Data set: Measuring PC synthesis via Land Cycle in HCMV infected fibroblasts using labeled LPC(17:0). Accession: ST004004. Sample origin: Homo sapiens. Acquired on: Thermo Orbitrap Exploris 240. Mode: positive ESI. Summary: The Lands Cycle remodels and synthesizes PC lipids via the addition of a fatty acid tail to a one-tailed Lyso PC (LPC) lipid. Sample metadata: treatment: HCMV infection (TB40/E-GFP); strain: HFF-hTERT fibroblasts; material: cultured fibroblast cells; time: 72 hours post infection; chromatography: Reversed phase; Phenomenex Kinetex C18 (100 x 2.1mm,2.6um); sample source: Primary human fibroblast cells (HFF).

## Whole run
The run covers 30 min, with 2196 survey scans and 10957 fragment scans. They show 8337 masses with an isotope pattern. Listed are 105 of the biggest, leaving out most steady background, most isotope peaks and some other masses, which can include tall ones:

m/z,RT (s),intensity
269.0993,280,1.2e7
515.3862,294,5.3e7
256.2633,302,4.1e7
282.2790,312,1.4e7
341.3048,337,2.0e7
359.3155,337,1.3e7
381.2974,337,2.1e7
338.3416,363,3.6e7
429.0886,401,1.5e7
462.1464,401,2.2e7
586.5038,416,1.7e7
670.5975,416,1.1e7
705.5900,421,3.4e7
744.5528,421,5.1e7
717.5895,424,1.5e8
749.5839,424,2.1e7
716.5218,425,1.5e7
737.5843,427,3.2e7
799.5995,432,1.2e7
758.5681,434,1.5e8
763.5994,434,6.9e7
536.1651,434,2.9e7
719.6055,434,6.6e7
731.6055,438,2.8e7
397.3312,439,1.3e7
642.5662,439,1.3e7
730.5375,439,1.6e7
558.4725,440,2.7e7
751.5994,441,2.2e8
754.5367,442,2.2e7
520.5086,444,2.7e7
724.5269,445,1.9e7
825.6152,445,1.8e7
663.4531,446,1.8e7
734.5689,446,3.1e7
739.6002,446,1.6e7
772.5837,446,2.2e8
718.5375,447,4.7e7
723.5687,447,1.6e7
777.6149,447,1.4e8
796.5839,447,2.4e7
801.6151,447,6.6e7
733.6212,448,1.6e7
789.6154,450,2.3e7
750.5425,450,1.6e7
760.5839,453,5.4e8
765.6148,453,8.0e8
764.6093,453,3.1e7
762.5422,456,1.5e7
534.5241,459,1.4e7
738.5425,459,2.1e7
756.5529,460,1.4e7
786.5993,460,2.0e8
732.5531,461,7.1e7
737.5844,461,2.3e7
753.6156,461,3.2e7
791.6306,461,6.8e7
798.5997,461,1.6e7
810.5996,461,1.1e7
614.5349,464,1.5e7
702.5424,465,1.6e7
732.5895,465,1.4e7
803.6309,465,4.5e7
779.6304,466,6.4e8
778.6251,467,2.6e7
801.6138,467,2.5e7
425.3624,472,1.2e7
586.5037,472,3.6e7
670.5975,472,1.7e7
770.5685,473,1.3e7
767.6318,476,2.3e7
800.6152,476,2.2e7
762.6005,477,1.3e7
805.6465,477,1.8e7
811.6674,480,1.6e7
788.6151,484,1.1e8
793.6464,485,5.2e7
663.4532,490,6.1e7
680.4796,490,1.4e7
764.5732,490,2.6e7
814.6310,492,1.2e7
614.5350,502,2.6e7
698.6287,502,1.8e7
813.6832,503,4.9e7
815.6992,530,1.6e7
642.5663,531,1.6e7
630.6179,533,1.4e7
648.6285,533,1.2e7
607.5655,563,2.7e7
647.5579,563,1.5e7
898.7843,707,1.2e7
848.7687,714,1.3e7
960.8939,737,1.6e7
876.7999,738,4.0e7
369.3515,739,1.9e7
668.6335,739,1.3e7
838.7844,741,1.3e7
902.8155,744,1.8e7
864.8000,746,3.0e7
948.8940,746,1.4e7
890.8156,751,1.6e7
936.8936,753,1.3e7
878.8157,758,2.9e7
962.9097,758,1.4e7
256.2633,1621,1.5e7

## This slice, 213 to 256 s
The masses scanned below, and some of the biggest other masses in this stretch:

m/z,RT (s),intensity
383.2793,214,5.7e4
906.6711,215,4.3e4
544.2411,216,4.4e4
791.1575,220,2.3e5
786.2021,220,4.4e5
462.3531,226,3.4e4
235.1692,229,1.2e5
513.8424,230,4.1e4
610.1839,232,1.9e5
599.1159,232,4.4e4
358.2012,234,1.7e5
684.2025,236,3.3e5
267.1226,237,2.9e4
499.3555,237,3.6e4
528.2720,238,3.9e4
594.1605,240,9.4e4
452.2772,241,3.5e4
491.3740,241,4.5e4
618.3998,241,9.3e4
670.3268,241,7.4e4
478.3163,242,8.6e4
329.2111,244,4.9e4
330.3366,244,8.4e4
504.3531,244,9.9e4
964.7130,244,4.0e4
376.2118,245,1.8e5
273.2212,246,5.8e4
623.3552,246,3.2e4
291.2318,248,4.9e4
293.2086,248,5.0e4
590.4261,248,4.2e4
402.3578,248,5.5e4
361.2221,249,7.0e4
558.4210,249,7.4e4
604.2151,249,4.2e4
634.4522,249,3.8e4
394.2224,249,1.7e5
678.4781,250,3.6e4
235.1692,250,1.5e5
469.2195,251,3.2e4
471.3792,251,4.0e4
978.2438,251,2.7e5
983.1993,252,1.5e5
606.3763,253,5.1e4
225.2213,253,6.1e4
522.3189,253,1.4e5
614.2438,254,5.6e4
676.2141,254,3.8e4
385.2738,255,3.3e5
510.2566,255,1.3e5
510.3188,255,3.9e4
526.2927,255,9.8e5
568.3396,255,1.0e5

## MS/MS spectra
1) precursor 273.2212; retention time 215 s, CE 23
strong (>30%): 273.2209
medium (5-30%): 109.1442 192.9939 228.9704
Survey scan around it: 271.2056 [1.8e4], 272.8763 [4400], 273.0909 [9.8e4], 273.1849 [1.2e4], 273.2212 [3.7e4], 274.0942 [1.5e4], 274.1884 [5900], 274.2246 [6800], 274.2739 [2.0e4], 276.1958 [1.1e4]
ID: Tentative composition C19H29O+. A better scan would help confirm this. The spectrum may be mixed.

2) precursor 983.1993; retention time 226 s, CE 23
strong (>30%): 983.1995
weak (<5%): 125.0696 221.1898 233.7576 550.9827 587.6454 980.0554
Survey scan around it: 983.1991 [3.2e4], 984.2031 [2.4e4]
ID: The ion is C50H40NaO20+. Another ion of the same compound would help confirm this.

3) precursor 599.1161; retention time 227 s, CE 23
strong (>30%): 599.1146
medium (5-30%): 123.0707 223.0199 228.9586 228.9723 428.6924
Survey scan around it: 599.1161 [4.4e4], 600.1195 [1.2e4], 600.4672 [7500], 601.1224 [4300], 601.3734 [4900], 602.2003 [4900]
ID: Reads as inorganic or metal-containing ion. (p = 0.65)

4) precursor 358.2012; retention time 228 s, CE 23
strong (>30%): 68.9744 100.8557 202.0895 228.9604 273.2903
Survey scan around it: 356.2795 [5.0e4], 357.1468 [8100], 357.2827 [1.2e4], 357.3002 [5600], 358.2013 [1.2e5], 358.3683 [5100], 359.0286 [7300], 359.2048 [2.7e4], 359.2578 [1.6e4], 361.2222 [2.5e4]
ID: Tentative composition C21H28NO4+. A better scan would help confirm this. Some main peaks are unassigned, so the spectrum may be mixed.

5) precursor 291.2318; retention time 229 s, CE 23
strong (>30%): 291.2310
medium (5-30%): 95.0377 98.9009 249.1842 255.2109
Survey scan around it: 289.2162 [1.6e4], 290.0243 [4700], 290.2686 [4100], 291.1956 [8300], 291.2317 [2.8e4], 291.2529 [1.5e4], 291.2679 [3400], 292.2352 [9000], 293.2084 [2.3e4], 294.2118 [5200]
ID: Tentative composition C19H31O2+. (p = 0.65).
Peaks: m/z 291.2310 C19H31O2+ precursor; m/z 255.2109 C19H27+ (2 H2O lost); m/z 249.1842 C16H25O2+ (C3H6 lost)
Ranked candidates for C19H30O2 [M+H]+: 30% Androsterone, CC12CCC3C(CCC4CC(O)CCC43C)C1CCC2=O; 70% something else

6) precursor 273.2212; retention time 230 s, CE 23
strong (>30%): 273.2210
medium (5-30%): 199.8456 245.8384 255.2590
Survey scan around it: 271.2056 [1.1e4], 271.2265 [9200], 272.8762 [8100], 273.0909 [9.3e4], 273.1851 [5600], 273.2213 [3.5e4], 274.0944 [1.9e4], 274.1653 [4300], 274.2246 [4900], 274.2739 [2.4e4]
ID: The ion is C19H29O+. A better scan would help confirm this. The spectrum may be mixed.

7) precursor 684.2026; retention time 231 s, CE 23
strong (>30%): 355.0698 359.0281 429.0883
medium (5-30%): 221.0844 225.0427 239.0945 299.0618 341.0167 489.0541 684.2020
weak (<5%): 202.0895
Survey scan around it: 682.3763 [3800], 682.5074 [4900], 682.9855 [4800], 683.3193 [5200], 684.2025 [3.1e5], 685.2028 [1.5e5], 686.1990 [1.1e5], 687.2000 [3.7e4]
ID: Reads as siloxane background ion. (p = 0.95)

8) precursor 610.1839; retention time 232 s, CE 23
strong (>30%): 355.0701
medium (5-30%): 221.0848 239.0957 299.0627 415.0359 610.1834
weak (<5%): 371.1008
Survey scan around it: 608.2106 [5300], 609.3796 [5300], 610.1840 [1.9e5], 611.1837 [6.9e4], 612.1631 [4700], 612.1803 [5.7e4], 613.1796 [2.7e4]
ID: Reads as siloxane background ion. (p = 0.95)

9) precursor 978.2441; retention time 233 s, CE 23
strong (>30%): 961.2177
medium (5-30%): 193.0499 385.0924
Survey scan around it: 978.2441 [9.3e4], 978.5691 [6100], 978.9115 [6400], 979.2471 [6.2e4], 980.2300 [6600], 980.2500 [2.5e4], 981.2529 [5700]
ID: Likely O=C1OCCOC(=O)c2ccc(cc2)C(=O)OCCOC(=O)c2ccc(cc2)C(=O)OCCOC(=O)c2ccc(cc2)C(=O)OCCOC(=O)c2ccc(cc2)C(=O)OCCOC(=O)c2ccc1cc2 (C50H40O20, [M+NH4]+). (p = 0.80).
Peaks: m/z 961.2177 C50H41O20+ (NH3 lost); m/z 385.0924 C20H17O8+; m/z 193.0499 C10H9O4+
Ranked candidates for C50H40O20 [M+NH4]+: 80% O=C1OCCOC(=O)c2ccc(cc2)C(=O)OCCOC(=O)c2ccc(cc2)C(=O)OCCOC(=O)c2ccc(cc2)C(=O)OCCOC(=O)c2ccc(cc2)C(=O)OCCOC(=O)c2ccc1cc2; 20% something else

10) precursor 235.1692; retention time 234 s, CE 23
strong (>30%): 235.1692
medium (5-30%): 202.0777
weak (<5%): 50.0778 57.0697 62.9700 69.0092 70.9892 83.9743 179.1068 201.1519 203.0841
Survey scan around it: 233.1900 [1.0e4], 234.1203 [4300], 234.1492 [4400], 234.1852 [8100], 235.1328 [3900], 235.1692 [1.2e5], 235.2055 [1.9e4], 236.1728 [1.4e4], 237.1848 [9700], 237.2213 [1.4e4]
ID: Tentative composition C15H23O2+.

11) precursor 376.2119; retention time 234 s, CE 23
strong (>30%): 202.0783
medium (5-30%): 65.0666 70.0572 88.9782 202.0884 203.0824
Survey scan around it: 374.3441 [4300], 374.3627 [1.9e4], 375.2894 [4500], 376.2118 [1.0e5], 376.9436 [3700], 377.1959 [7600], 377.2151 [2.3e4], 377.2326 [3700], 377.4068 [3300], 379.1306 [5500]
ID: Tentative composition C21H30NO5+. A better scan would help confirm this. (p = 0.70).
Peaks: m/z 202.0783 C16H10+•

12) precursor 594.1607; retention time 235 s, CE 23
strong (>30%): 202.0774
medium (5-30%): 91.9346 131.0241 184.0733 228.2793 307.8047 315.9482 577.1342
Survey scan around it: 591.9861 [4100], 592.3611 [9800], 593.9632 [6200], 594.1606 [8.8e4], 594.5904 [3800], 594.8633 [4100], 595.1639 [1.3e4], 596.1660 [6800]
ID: Tentative composition C30H28NO12+. A better scan would help confirm this. (p = 0.70).
Peaks: m/z 577.1342 C30H25O12+ (NH3 lost); m/z 202.0774 C16H10+•

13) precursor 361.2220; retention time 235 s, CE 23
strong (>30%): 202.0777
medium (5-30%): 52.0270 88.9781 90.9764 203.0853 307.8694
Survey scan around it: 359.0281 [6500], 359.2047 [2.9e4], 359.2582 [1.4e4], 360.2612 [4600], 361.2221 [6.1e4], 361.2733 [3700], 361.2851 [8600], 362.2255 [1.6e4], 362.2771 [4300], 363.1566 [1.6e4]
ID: Tentative composition C18H33O7+. A better scan would help confirm this. Some main peaks are unassigned, so the spectrum may be mixed.

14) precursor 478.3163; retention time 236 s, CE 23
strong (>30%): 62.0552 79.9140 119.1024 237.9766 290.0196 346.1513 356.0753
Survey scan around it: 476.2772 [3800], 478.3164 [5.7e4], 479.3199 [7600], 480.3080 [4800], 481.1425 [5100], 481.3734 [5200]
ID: Tentative composition C27H44NO6+. A better scan would help confirm this. Some main peaks are unassigned, so the spectrum may be mixed.

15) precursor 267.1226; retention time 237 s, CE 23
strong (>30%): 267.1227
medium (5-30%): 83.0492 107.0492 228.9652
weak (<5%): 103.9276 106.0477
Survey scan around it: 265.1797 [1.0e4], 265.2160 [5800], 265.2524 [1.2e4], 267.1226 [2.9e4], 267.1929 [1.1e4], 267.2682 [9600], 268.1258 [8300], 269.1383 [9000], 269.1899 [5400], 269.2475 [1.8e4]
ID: C14H19O5+; most likely C14H18O5 as [M+H]+. No structure assigned. A better scan would help confirm this. (p = 0.72).
Peaks: m/z 267.1227 C14H19O5+ precursor; m/z 107.0492 C7H7O+; m/z 83.0492 C5H7O+
Ranked candidates for C14H18O5 [M+H]+: 8% COC1CC(O)C2OC(c3ccccc3)OCC2O1; 7% Methyl 4,6-O-benzylidene-3-deoxy-a-glucopyranoside, COC1OC2COC(c3ccccc3)OC2CC1O; 5% CC1OC2COC(c3ccccc3)OC2C(O)C1O; 4% O=C(CCc1ccc(O)cc1)OCC1(CO)COC1 (in silico); 3% [5-(hydroxymethyl)-2-phenyl-1,3-dioxan-5-yl]methyl acetate, CC(=O)OCC1(CO)COC(c2ccccc2)OC1 (in silico); 73% something else

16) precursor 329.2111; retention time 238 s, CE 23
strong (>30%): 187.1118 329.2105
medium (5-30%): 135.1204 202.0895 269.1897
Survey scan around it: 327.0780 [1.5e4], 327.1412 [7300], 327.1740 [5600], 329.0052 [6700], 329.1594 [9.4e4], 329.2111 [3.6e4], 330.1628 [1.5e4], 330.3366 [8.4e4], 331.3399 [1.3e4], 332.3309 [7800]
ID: C21H29O3+; most likely C21H28O3 as [M+H]+. No structure assigned. (p = 0.94).
Peaks: m/z 329.2105 C21H29O3+ precursor; m/z 269.1897 C19H25O+ (C2H4O2 lost); m/z 187.1118 C13H15O+
Ranked candidates for C21H28O3 [M+H]+: 36% methyl 7-oxodehydroabietate, COC(=O)C1(C)CCCC2(C)c3ccc(C(C)C)cc3C(=O)CC12; 13% COC(=O)C1(C)CCCC2(C)c3cc(O)c(C(C)C)cc3C=CC12; 6% C=C(C)c1cc(O)cc2c1CCC1C(C)(C(=O)OC)CCCC21C; 45% something else

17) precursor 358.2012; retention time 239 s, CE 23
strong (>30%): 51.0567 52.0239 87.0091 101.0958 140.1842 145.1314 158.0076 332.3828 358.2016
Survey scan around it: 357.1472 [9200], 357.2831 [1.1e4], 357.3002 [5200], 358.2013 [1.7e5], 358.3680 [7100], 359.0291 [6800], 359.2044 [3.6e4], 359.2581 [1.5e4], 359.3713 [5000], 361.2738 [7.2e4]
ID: Tentative composition C21H28NO4+. A better scan would help confirm this.

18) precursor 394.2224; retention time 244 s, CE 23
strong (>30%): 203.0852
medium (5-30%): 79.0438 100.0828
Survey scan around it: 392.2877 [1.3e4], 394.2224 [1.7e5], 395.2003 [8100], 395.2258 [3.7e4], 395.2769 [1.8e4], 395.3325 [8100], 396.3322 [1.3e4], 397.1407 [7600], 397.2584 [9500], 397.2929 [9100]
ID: Tentative composition C21H32NO6+. Another ion of the same compound would help confirm this. (p = 0.66).
Peaks: m/z 203.0852 C16H11+

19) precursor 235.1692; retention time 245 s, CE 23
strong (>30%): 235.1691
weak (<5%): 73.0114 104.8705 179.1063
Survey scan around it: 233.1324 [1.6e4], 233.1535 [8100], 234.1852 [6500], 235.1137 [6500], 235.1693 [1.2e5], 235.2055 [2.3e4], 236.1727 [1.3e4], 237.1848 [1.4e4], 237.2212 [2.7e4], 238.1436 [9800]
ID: The ion is C15H23O2+. A better scan would help confirm this.

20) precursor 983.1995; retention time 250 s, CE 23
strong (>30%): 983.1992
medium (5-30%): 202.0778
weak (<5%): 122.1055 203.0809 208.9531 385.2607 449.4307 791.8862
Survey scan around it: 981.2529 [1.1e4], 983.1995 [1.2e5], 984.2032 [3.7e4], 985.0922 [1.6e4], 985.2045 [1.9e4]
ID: This mass peaks at the same time as that of scan 9, and the two masses fit one molecule, C50H40O20, as [M+NH4]+ there and [M+Na]+ here. Likely O=C1OCCOC(=O)c2ccc(cc2)C(=O)OCCOC(=O)c2ccc(cc2)C(=O)OCCOC(=O)c2ccc(cc2)C(=O)OCCOC(=O)c2ccc(cc2)C(=O)OCCOC(=O)c2ccc1cc2 (C50H40O20, [M+Na]+). Another ion of the same compound would help confirm this. (p = 0.75).
Peaks: m/z 983.1992 C50H40NaO20+ precursor; m/z 202.0778 C16H10+•

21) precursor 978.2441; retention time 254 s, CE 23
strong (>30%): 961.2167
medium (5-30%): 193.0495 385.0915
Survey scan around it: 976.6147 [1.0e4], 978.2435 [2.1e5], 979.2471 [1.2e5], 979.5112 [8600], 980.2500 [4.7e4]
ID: Likely O=C1OCCOC(=O)c2ccc(cc2)C(=O)OCCOC(=O)c2ccc(cc2)C(=O)OCCOC(=O)c2ccc(cc2)C(=O)OCCOC(=O)c2ccc(cc2)C(=O)OCCOC(=O)c2ccc1cc2 (C50H40O20, [M+NH4]+). (p = 0.80).
Peaks: m/z 961.2167 C50H41O20+ (NH3 lost); m/z 385.0915 C20H17O8+; m/z 193.0495 C10H9O4+
Ranked candidates for C50H40O20 [M+NH4]+: 80% O=C1OCCOC(=O)c2ccc(cc2)C(=O)OCCOC(=O)c2ccc(cc2)C(=O)OCCOC(=O)c2ccc(cc2)C(=O)OCCOC(=O)c2ccc(cc2)C(=O)OCCOC(=O)c2ccc1cc2; 20% something else

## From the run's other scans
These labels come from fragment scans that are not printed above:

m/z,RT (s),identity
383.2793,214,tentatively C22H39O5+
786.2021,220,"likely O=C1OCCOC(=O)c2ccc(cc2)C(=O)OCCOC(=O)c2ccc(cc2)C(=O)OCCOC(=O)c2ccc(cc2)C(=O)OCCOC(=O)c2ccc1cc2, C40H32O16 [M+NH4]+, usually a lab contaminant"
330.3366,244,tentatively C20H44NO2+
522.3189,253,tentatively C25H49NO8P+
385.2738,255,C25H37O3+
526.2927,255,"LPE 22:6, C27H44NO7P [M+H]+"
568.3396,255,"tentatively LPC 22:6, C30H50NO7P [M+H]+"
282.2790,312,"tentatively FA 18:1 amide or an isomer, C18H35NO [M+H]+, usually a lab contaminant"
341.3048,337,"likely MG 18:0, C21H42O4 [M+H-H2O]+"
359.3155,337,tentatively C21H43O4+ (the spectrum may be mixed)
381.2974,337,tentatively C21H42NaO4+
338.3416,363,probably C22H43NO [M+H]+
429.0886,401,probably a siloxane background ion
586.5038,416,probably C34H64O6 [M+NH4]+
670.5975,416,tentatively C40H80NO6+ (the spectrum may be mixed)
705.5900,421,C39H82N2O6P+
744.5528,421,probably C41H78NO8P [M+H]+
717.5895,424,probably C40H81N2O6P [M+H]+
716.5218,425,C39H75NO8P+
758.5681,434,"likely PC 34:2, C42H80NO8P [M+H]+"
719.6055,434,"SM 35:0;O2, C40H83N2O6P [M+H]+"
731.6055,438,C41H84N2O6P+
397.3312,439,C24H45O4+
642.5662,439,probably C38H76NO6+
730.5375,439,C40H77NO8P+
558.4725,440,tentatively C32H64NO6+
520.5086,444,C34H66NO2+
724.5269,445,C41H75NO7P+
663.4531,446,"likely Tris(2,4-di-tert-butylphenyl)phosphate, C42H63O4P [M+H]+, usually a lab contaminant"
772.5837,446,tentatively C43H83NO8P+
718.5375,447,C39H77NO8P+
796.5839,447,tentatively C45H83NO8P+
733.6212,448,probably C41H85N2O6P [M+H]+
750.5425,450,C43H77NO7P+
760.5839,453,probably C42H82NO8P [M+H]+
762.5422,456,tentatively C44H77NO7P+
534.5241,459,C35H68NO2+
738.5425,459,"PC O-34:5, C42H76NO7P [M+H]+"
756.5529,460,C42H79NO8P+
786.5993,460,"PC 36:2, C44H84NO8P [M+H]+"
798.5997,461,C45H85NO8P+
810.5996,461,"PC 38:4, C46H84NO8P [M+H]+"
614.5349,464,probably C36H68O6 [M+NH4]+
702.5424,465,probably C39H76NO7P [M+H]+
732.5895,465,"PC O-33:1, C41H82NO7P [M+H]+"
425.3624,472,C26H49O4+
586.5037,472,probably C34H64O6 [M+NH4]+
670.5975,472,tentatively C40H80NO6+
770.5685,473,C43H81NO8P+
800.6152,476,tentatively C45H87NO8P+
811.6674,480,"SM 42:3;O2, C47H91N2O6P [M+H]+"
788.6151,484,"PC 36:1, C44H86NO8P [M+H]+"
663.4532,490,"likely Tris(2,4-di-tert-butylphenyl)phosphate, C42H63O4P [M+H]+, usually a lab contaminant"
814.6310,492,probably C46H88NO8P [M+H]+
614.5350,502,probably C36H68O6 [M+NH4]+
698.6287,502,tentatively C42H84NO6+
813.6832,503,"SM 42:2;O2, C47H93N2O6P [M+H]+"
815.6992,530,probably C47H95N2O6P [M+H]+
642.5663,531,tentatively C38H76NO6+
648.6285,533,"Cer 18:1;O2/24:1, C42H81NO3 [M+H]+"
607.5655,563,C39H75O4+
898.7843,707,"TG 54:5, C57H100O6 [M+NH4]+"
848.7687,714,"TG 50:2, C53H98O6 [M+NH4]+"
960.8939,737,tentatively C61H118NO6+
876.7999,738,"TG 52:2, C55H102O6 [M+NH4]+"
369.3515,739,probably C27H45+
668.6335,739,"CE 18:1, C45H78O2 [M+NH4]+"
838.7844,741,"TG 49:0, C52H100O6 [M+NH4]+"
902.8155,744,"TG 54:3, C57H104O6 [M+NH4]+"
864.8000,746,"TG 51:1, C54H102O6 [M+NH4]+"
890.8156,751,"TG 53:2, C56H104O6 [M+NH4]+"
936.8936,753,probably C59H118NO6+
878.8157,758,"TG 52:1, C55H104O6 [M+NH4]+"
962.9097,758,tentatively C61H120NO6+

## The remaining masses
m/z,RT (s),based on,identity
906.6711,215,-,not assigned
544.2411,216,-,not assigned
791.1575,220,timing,"probably [M+Na]+ of the molecule that gives 786.2021 (C40H32O16), usually a lab contaminant"
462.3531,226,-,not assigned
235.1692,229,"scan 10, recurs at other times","tentatively C15H23O2+ (perhaps background, or a peak's tail)"
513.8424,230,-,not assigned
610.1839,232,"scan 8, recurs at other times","probably a siloxane background ion (perhaps background, or a peak's tail)"
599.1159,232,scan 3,probably an inorganic or metal-containing ion
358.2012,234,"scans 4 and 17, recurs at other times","tentatively C21H28NO4+ (the spectrum may be mixed) (perhaps background, or a peak's tail)"
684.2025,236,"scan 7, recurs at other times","probably a siloxane background ion (perhaps background, or a peak's tail)"
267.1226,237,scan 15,probably C14H18O5 [M+H]+
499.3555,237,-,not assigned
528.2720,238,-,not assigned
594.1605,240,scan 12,tentatively C30H28NO12+
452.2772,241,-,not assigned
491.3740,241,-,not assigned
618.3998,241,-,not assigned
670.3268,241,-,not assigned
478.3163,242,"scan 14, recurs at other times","tentatively C27H44NO6+ (the spectrum may be mixed) (perhaps background, or a peak's tail)"
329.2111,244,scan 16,probably C21H28O3 [M+H]+
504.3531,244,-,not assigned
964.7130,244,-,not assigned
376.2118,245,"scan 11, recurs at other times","tentatively C21H30NO5+ (perhaps background, or a peak's tail)"
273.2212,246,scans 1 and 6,tentatively C19H29O+ (the spectrum may be mixed)
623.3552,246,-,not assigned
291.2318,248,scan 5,tentatively C19H31O2+
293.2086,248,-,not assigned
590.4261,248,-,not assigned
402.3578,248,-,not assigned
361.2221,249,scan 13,tentatively C18H33O7+ (the spectrum may be mixed)
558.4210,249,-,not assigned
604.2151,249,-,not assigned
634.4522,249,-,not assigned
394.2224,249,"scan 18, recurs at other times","tentatively C21H32NO6+ (perhaps background, or a peak's tail)"
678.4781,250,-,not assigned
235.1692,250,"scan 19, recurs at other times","probably C15H23O2+ (perhaps background, or a peak's tail)"
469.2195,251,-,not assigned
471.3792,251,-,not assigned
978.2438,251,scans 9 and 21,"likely O=C1OCCOC(=O)c2ccc(cc2)C(=O)OCCOC(=O)c2ccc(cc2)C(=O)OCCOC(=O)c2ccc(cc2)C(=O)OCCOC(=O)c2ccc(cc2)C(=O)OCCOC(=O)c2ccc1cc2, C50H40O20 [M+NH4]+, usually a lab contaminant"
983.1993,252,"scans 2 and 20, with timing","probably [M+Na]+ of the molecule that gives 978.2438 (C50H40O20), usually a lab contaminant"
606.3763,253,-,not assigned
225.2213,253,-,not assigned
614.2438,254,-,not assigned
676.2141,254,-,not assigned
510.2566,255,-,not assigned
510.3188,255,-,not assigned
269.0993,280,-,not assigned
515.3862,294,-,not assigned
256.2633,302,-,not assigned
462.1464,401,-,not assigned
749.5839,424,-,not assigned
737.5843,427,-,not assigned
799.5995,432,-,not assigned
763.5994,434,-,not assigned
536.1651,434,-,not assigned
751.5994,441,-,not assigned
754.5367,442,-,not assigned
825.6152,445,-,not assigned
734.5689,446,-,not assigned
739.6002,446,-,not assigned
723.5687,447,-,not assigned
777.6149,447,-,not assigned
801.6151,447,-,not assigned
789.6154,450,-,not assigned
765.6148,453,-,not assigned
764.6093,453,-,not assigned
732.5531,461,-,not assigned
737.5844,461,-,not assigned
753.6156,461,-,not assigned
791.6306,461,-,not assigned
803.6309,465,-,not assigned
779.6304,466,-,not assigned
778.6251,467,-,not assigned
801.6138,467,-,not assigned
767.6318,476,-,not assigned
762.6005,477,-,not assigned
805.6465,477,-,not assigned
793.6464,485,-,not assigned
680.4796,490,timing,"probably [M+NH4]+ of the molecule that gives 663.4532 (likely Tris(2,4-di-tert-butylphenyl)phosphate), usually a lab contaminant"
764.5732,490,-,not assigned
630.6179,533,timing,probably [M+H-H2O]+ of the molecule that gives 648.6285 (Cer 18:1;O2/24:1)
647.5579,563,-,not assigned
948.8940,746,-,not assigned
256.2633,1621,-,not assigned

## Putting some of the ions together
- At 220 s, 2 masses probably come from one molecule, likely O=C1OCCOC(=O)c2ccc(cc2)C(=O)OCCOC(=O)c2ccc(cc2)C(=O)OCCOC(=O)c2ccc(cc2)C(=O)OCCOC(=O)c2ccc1cc2 (C40H32O16), usually a lab contaminant: 786.2021 [M+NH4]+ and 791.1575 [M+Na]+.
- At 251 s, 2 masses probably come from one molecule, likely O=C1OCCOC(=O)c2ccc(cc2)C(=O)OCCOC(=O)c2ccc(cc2)C(=O)OCCOC(=O)c2ccc(cc2)C(=O)OCCOC(=O)c2ccc(cc2)C(=O)OCCOC(=O)c2ccc1cc2 (C50H40O20), usually a lab contaminant: 978.2438 [M+NH4]+ and 983.1993 [M+Na]+.
- At 490 s, 2 masses probably come from one molecule, likely Tris(2,4-di-tert-butylphenyl)phosphate (C42H63O4P), usually a lab contaminant: 663.4532 [M+H]+ and 680.4796 [M+NH4]+.
- At 533 s, 2 masses probably come from one molecule, Cer 18:1;O2/24:1 (C42H81NO3): 648.6285 [M+H]+ and 630.6179 [M+H-H2O]+.